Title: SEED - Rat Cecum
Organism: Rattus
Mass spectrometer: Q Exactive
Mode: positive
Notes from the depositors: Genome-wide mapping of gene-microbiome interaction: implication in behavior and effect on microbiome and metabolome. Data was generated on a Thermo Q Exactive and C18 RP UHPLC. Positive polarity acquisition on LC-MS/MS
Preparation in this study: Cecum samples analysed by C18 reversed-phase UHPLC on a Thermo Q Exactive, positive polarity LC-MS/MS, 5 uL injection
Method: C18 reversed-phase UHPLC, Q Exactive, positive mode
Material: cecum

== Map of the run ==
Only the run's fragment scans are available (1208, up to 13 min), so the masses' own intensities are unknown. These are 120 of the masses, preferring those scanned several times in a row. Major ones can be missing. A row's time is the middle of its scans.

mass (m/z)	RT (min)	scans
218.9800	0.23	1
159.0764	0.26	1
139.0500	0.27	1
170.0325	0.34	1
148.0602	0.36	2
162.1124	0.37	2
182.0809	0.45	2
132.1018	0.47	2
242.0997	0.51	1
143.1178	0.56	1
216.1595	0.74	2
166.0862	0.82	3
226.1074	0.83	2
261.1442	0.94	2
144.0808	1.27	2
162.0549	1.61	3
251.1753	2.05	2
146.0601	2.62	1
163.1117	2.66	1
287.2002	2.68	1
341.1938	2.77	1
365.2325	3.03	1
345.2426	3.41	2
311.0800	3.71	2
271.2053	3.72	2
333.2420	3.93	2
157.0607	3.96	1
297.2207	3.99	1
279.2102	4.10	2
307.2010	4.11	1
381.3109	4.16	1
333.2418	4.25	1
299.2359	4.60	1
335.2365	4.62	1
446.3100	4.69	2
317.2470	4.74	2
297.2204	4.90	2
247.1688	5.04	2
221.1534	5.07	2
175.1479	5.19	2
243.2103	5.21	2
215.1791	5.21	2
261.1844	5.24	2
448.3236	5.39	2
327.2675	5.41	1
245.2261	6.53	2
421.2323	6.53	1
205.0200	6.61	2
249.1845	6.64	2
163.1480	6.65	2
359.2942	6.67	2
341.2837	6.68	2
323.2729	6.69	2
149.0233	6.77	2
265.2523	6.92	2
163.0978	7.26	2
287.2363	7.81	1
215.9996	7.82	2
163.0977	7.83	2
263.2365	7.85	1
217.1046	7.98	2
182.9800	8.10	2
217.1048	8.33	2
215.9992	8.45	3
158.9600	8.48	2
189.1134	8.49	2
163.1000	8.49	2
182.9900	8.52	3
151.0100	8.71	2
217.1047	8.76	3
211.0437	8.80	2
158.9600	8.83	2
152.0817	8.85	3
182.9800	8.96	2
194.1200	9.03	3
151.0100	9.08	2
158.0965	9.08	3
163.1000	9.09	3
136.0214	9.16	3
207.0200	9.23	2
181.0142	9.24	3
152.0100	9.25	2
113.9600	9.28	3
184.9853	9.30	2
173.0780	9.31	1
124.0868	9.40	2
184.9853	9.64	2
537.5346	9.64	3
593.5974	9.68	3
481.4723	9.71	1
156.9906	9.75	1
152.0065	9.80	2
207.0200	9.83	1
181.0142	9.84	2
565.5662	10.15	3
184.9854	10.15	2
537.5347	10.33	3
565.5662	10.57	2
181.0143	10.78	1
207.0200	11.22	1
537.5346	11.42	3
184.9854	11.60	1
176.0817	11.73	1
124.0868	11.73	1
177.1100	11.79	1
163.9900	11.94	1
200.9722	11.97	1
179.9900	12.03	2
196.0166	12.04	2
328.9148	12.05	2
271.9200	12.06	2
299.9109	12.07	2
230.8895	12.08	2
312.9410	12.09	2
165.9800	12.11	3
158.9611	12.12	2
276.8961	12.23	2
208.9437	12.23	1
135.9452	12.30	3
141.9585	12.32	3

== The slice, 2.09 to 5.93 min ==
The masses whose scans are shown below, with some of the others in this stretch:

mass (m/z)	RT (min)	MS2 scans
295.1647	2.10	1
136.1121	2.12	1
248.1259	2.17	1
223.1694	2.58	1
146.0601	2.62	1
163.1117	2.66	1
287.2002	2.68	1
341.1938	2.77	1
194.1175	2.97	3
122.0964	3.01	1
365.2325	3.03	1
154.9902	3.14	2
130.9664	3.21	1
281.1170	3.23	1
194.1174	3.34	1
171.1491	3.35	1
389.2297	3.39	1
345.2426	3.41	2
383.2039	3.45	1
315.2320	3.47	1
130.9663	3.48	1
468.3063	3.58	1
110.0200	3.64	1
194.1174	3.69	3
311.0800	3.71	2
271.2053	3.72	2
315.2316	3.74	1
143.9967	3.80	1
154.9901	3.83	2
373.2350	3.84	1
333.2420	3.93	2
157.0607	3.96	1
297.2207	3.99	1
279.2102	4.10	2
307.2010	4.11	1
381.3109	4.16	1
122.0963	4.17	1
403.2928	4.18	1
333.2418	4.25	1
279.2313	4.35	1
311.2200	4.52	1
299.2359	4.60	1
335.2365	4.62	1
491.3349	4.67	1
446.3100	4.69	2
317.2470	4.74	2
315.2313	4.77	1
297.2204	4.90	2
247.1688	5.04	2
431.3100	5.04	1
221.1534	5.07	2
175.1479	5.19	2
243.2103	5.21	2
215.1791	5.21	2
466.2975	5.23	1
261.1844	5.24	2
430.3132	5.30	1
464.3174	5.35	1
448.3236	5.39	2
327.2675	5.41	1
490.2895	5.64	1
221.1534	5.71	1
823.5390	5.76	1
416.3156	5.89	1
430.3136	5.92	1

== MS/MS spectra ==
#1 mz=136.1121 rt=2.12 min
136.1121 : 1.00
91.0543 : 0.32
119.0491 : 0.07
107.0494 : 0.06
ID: The ion is C9H14N+. (p = 1.00).
Peak formulas, by exact mass:
136.1121 precursor
91.0543 C7H7+ loss of C2H7N

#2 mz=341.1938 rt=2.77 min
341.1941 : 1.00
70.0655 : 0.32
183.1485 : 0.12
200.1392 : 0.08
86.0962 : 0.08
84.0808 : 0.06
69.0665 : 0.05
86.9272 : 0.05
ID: By mass alone: 86.0962 C5H12N+, 84.0808 C5H10N+, 70.0655 C4H8N+.

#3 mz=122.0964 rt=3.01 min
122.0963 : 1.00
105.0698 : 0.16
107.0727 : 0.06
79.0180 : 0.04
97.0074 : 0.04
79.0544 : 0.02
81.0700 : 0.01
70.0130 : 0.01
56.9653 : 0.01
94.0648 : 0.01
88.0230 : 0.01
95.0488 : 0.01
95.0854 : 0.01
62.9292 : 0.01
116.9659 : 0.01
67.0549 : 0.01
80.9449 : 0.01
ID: C8H12N+; most likely C8H11N as [M+H]+. No structure assigned. (p = 0.85).
Ranked candidates for C8H11N [M+H]+:
Phenethylamine, NCCc1ccccc1, p=0.15
2,6-Xylidine, Cc1cccc(C)c1N, p=0.06
not listed, p=0.79
Peak formulas, by exact mass:
122.0963 precursor
107.0727 C7H9N+•
105.0698 C8H9+ loss of NH3
95.0854 C7H11+ loss of HCN
94.0648 C6H8N+ loss of C2H4
81.0700 C6H9+ loss of C2H3N
79.0544 C6H7+ loss of C2H5N
67.0549 C5H7+ loss of C3H5N

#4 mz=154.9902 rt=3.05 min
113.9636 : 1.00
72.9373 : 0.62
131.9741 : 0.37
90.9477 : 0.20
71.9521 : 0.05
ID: Reads as inorganic or metal-containing ion. (p = 0.80)

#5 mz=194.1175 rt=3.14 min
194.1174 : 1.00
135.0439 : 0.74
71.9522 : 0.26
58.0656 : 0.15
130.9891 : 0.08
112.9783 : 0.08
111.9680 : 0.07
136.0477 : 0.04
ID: C11H16NO2+; most likely C11H16NO2 as [M]+. No structure assigned. (p = 0.81).
Ranked candidates for C11H16NO2 [M]+:
(4-carboxyphenyl)methyl-trimethylazanium, C[N+](C)(C)Cc1ccc(C(=O)O)cc1, p=0.48
(3-carboxyphenyl)methyl-trimethylazanium, C[N+](C)(C)Cc1cccc(C(=O)O)c1, p=0.03
not listed, p=0.49
Peak formulas, by exact mass:
194.1174 precursor
135.0439 C8H7O2+ loss of C3H9N
58.0656 C3H8N+

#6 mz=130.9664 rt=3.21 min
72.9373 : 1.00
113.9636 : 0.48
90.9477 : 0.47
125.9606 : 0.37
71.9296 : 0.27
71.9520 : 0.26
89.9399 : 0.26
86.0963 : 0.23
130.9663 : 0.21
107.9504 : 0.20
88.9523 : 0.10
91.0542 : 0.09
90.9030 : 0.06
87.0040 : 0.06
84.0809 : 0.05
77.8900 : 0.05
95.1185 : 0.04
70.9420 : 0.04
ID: Reads as inorganic or metal-containing ion. (p = 0.80)

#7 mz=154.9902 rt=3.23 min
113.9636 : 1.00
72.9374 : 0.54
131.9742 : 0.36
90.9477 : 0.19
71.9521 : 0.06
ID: Reads as inorganic or metal-containing ion. (p = 0.80)

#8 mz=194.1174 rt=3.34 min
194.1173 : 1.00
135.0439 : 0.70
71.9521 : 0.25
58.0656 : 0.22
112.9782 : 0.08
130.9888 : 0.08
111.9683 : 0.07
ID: C11H16NO2+; most likely C11H16NO2 as [M]+. No structure assigned. (p = 0.81).
Ranked candidates for C11H16NO2 [M]+:
(4-carboxyphenyl)methyl-trimethylazanium, C[N+](C)(C)Cc1ccc(C(=O)O)cc1, p=0.48
(3-carboxyphenyl)methyl-trimethylazanium, C[N+](C)(C)Cc1cccc(C(=O)O)c1, p=0.03
not listed, p=0.49
Peak formulas, by exact mass:
194.1173 precursor
135.0439 C8H7O2+ loss of C3H9N
58.0656 C3H8N+

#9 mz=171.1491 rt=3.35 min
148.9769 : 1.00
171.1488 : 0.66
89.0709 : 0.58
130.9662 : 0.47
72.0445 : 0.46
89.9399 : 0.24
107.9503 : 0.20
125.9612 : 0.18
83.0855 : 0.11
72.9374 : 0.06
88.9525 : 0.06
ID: Tentative composition C9H19N2O+. Much of the strong signal is not assigned to this ion.

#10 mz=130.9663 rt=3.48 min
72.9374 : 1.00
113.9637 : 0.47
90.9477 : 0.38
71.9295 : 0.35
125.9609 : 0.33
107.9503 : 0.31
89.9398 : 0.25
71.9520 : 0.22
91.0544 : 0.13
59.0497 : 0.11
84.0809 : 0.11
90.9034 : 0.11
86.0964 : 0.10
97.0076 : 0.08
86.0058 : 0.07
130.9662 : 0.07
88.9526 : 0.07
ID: Reads as inorganic or metal-containing ion. (p = 0.80)

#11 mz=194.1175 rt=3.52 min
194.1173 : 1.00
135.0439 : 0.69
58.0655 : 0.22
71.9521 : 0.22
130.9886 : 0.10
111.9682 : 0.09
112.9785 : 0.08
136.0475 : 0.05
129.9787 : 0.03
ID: C11H16NO2+; most likely C11H16NO2 as [M]+. No structure assigned. (p = 0.81).
Ranked candidates for C11H16NO2 [M]+:
(4-carboxyphenyl)methyl-trimethylazanium, C[N+](C)(C)Cc1ccc(C(=O)O)cc1, p=0.48
(3-carboxyphenyl)methyl-trimethylazanium, C[N+](C)(C)Cc1cccc(C(=O)O)c1, p=0.03
not listed, p=0.49
Peak formulas, by exact mass:
194.1173 precursor
135.0439 C8H7O2+ loss of C3H9N
58.0655 C3H8N+

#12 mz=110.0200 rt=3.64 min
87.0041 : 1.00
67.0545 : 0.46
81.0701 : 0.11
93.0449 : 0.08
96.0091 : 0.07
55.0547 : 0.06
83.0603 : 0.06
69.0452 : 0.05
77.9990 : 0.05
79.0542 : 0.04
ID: Reads as inorganic or metal-containing ion. This scan alone may not settle the call. (p = 0.90)

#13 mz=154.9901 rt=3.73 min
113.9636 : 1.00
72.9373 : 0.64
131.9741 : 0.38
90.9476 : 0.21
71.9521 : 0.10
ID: Reads as inorganic or metal-containing ion. (p = 0.80)

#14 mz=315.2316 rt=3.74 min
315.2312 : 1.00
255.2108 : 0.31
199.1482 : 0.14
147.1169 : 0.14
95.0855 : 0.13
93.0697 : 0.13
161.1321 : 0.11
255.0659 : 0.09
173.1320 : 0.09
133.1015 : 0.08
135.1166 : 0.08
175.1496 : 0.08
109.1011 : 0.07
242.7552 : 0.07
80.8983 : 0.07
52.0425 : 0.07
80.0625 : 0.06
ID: [M+H-H2O]+ of C21H32O3; best candidate, uncertain: Dihydrotestosterone acetate, CC(=O)OC1CCC2C3CCC4CC(=O)CCC4(C)C3CCC12C. (p = 0.53). Class: Steroids and steroid derivatives.
Ranked candidates:
Dihydrotestosterone acetate, CC(=O)OC1CCC2C3CCC4CC(=O)CCC4(C)C3CCC12C as [M+H-H2O]+, p=0.53
Epiandrosterone acetate, CC(=O)OC1CCC2(C)C(CCC3C4CCC(=O)C4(C)CCC32)C1 as [M+H-H2O]+, p=0.10
androsta-5,16-dien-3-yl acetate, CC(=O)OC1CCC2(C)C(=CCC3C4CC=CC4(C)CCC32)C1 as [M+H]+, p=0.05
not listed, p=0.32
Peak formulas, by exact mass:
315.2312 precursor
255.2108 C19H27+ loss of C2H4O2
199.1482 C15H19+
173.1320 C13H17+
161.1321 C12H17+
147.1169 C11H15+
135.1166 C10H15+
133.1015 C10H13+
109.1011 C8H13+
95.0855 C7H11+
93.0697 C7H9+

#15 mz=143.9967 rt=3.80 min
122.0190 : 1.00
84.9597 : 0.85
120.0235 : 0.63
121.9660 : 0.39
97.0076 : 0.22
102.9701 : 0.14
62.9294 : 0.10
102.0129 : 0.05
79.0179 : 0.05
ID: Reads as inorganic or metal-containing ion. This scan alone may not settle the call. (p = 0.78)

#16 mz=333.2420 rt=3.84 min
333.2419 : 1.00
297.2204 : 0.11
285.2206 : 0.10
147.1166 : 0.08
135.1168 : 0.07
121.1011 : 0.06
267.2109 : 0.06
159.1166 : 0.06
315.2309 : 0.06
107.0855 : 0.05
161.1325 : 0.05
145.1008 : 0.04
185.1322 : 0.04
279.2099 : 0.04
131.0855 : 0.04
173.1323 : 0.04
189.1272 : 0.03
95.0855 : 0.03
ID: [M+H]+ of C21H32O3; a weak lead is Alfaxalone, CC(=O)C1CCC2C3CCC4CC(O)CCC4(C)C3C(=O)CC12C or something close to it. (p = 0.63). Class: Steroids and steroid derivatives.
Ranked candidates for C21H32O3 [M+H]+:
Alfaxalone, CC(=O)C1CCC2C3CCC4CC(O)CCC4(C)C3C(=O)CC12C, p=0.47
CC(=O)C1CCC2C3CCC4CC(O)CCC4(C)C3C3OC3C12C, p=0.06
not listed, p=0.47
Peak formulas, by exact mass:
333.2419 precursor
315.2309 C21H31O2+ loss of H2O
297.2204 C21H29O+ loss of 2 H2O
285.2206 C20H29O+ loss of CH4O2
279.2099 C21H27+ loss of 3 H2O
267.2109 C20H27+
189.1272 C13H17O+
185.1322 C14H17+
173.1323 C13H17+
161.1325 C12H17+
159.1166 C12H15+
147.1166 C11H15+
145.1008 C11H13+
135.1168 C10H15+
131.0855 C10H11+
121.1011 C9H13+
107.0855 C8H11+
95.0855 C7H11+

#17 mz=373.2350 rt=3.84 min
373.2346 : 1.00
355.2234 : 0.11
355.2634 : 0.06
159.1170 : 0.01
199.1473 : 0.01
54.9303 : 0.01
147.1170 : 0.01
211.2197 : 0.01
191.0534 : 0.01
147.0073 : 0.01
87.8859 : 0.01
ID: The ion is C21H34NaO4+. This scan alone may not settle the call. (p = 0.93).
Ranked candidates for C21H34O4 [M+Na]+:
CCCCCC(C)(O)C=CC1CCC(=O)C1CC=CCCCC(=O)O, p=0.09
CCCCCC(C)(O)C=CC1C(O)=CC(O)C1CC=CCCCC=O, p=0.03
not listed, p=0.88
Peak formulas, by exact mass:
373.2346 precursor
355.2234 C21H32NaO3+ loss of H2O
199.1473 C15H19+
159.1170 C12H15+
147.1170 C11H15+

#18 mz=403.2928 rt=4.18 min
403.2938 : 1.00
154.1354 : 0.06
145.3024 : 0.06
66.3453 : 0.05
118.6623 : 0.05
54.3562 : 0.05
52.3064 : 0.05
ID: The ion is C22H40N2NaO3+. Another ion of the same compound would help confirm this.

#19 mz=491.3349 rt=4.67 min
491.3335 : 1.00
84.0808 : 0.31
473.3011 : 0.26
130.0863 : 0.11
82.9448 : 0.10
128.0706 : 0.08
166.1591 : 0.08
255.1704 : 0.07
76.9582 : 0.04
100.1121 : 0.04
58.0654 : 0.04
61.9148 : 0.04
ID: By mass alone: 166.1591 C11H20N+, 130.0863 C6H12NO2+, 128.0706 C6H10NO2+, 100.1121 C6H14N+, 84.0808 C5H10N+, 58.0654 C3H8N+.

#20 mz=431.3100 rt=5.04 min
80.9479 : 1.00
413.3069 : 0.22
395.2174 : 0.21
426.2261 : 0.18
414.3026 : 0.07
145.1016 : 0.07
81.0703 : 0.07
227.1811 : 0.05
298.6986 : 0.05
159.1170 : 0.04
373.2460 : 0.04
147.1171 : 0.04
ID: By mass alone: 145.1016 C11H13+, 81.0703 C6H9+.

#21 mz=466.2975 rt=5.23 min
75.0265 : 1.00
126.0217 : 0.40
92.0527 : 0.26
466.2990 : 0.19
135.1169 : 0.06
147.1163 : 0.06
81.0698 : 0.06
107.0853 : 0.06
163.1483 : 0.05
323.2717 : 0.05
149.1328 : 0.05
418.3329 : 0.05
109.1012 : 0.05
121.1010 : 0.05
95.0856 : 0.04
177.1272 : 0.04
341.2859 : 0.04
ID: Tentative composition C26H44NO4S+. (p = 0.62).
Peak formulas, by exact mass:
466.2990 precursor
341.2859 C21H41OS+
177.1272 C12H17O+
163.1483 C12H19+
149.1328 C11H17+
147.1163 C11H15+
135.1169 C10H15+
126.0217 C2H8NO3S+
121.1010 C9H13+
109.1012 C8H13+
107.0853 C8H11+
95.0856 C7H11+
92.0527 C3H10NS+
81.0698 C6H9+
75.0265 C3H7S+

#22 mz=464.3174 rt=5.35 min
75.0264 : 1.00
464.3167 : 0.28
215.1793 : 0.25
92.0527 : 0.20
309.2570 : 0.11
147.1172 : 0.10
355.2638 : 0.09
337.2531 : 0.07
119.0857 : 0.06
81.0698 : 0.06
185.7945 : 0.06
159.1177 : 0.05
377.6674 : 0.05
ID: Tentative composition C27H46NO3S+. (p = 0.70). Class: Steroids and steroid derivatives.
Ranked candidates for C27H45NO3S [M+H]+:
CSCCNC(=O)CCC(C)C1CCC2C3CCC4CC(O)CCC4(C)C3CC(=O)C12C (in silico), p=0.14
not listed, p=0.86
Peak formulas, by exact mass:
464.3167 precursor
355.2638 C24H35O2+
337.2531 C24H33O+
309.2570 C23H33+
215.1793 C16H23+
147.1172 C11H15+
119.0857 C9H11+
92.0527 C3H10NS+
81.0698 C6H9+
75.0264 C3H7S+

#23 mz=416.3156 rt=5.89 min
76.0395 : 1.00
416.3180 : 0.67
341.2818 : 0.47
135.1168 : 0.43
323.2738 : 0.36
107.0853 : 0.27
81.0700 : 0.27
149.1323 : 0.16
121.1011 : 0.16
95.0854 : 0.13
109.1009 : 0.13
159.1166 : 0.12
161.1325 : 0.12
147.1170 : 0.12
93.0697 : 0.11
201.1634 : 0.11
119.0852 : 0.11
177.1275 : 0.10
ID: [M+H-H2O]+ of C26H43NO4, probably Glycolithocholic acid, CC(CCC(=O)NCC(=O)O)C1CCC2C3CCC4CC(O)CCC4(C)C3CCC12C. (p = 0.80).
Ranked candidates for C26H43NO4 [M+H-H2O]+:
Glycolithocholic acid, CC(CCC(=O)NCC(=O)O)C1CCC2C3CCC4CC(O)CCC4(C)C3CCC12C, p=0.80
not listed, p=0.20
Peak formulas, by exact mass:
416.3180 precursor
323.2738 C24H35+ loss of C2H7NO3
201.1634 C15H21+
177.1275 C12H17O+
161.1325 C12H17+
159.1166 C12H15+
149.1323 C11H17+
147.1170 C11H15+
135.1168 C10H15+
121.1011 C9H13+
119.0852 C9H11+
109.1009 C8H13+
107.0853 C8H11+
95.0854 C7H11+
93.0697 C7H9+
81.0700 C6H9+
76.0395 C2H6NO2+

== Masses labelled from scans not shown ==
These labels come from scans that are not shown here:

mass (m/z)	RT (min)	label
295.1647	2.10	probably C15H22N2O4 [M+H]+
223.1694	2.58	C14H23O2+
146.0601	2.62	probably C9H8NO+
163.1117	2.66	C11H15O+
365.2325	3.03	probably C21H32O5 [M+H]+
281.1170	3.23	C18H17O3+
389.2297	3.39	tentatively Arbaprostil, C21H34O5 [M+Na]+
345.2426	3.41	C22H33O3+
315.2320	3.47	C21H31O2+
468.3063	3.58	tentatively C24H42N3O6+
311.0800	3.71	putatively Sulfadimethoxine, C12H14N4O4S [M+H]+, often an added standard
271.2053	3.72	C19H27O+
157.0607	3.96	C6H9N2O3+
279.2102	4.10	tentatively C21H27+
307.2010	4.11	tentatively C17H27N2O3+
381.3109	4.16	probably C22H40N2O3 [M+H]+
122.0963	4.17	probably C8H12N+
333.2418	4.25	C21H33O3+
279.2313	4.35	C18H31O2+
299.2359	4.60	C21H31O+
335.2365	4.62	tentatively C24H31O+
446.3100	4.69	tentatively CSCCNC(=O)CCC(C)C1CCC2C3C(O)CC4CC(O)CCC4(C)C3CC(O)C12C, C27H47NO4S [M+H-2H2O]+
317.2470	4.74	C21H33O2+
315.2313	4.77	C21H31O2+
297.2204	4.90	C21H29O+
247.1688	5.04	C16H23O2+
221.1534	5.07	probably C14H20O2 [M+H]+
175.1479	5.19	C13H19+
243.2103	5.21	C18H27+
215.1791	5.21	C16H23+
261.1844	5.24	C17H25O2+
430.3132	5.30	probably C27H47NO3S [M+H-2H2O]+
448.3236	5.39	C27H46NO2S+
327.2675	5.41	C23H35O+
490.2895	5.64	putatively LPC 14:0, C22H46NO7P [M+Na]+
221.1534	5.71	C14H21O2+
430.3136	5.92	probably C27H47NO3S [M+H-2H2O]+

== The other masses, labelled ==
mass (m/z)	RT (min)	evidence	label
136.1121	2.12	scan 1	C9H14N+
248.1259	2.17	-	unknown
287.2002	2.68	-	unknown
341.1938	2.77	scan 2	unknown
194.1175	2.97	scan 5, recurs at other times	probably C11H16NO2 [M]+ (perhaps background, or a peak's tail)
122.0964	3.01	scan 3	probably C8H11N [M+H]+
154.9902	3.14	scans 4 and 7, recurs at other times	probably an inorganic or metal-containing ion (perhaps background, or a peak's tail)
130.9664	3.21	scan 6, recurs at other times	probably an inorganic or metal-containing ion (perhaps background, or a peak's tail)
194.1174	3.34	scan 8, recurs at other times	probably C11H16NO2 [M]+ (perhaps background, or a peak's tail)
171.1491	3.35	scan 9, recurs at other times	tentatively C9H19N2O+ (the spectrum may be mixed) (perhaps background, or a peak's tail)
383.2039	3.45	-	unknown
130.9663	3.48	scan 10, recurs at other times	probably an inorganic or metal-containing ion (perhaps background, or a peak's tail)
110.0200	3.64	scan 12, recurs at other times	probably an inorganic or metal-containing ion (perhaps background, or a peak's tail)
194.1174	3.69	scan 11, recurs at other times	probably C11H16NO2 [M]+ (perhaps background, or a peak's tail)
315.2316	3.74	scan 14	tentatively Dihydrotestosterone acetate, C21H32O3 [M+H-H2O]+
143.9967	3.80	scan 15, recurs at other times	probably an inorganic or metal-containing ion (perhaps background, or a peak's tail)
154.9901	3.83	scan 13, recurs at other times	probably an inorganic or metal-containing ion (perhaps background, or a peak's tail)
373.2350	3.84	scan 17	probably C21H34NaO4+
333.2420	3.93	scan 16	tentatively Alfaxalone or an isomer, C21H32O3 [M+H]+
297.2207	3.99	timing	probably [M+H-2H2O]+ of the molecule that gives 333.2420 (tentatively Alfaxalone or an isomer)
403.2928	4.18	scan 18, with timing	probably [M+Na]+ of the molecule that gives 381.3109 (C22H40N2O3)
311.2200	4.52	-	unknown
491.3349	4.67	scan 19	unknown
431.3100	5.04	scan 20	unknown
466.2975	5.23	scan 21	tentatively C26H44NO4S+
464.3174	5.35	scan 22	tentatively C27H46NO3S+
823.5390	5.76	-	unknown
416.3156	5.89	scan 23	likely Glycolithocholic acid, C26H43NO4 [M+H-H2O]+

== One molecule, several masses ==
- At 3.93 min, 2 masses probably come from one molecule, tentatively Alfaxalone or an isomer (C21H32O3): 333.2420 [M+H]+ and 297.2207 [M+H-2H2O]+.
- At 4.16 min, 2 masses probably come from one molecule, C22H40N2O3: 381.3109 [M+H]+ and 403.2928 [M+Na]+.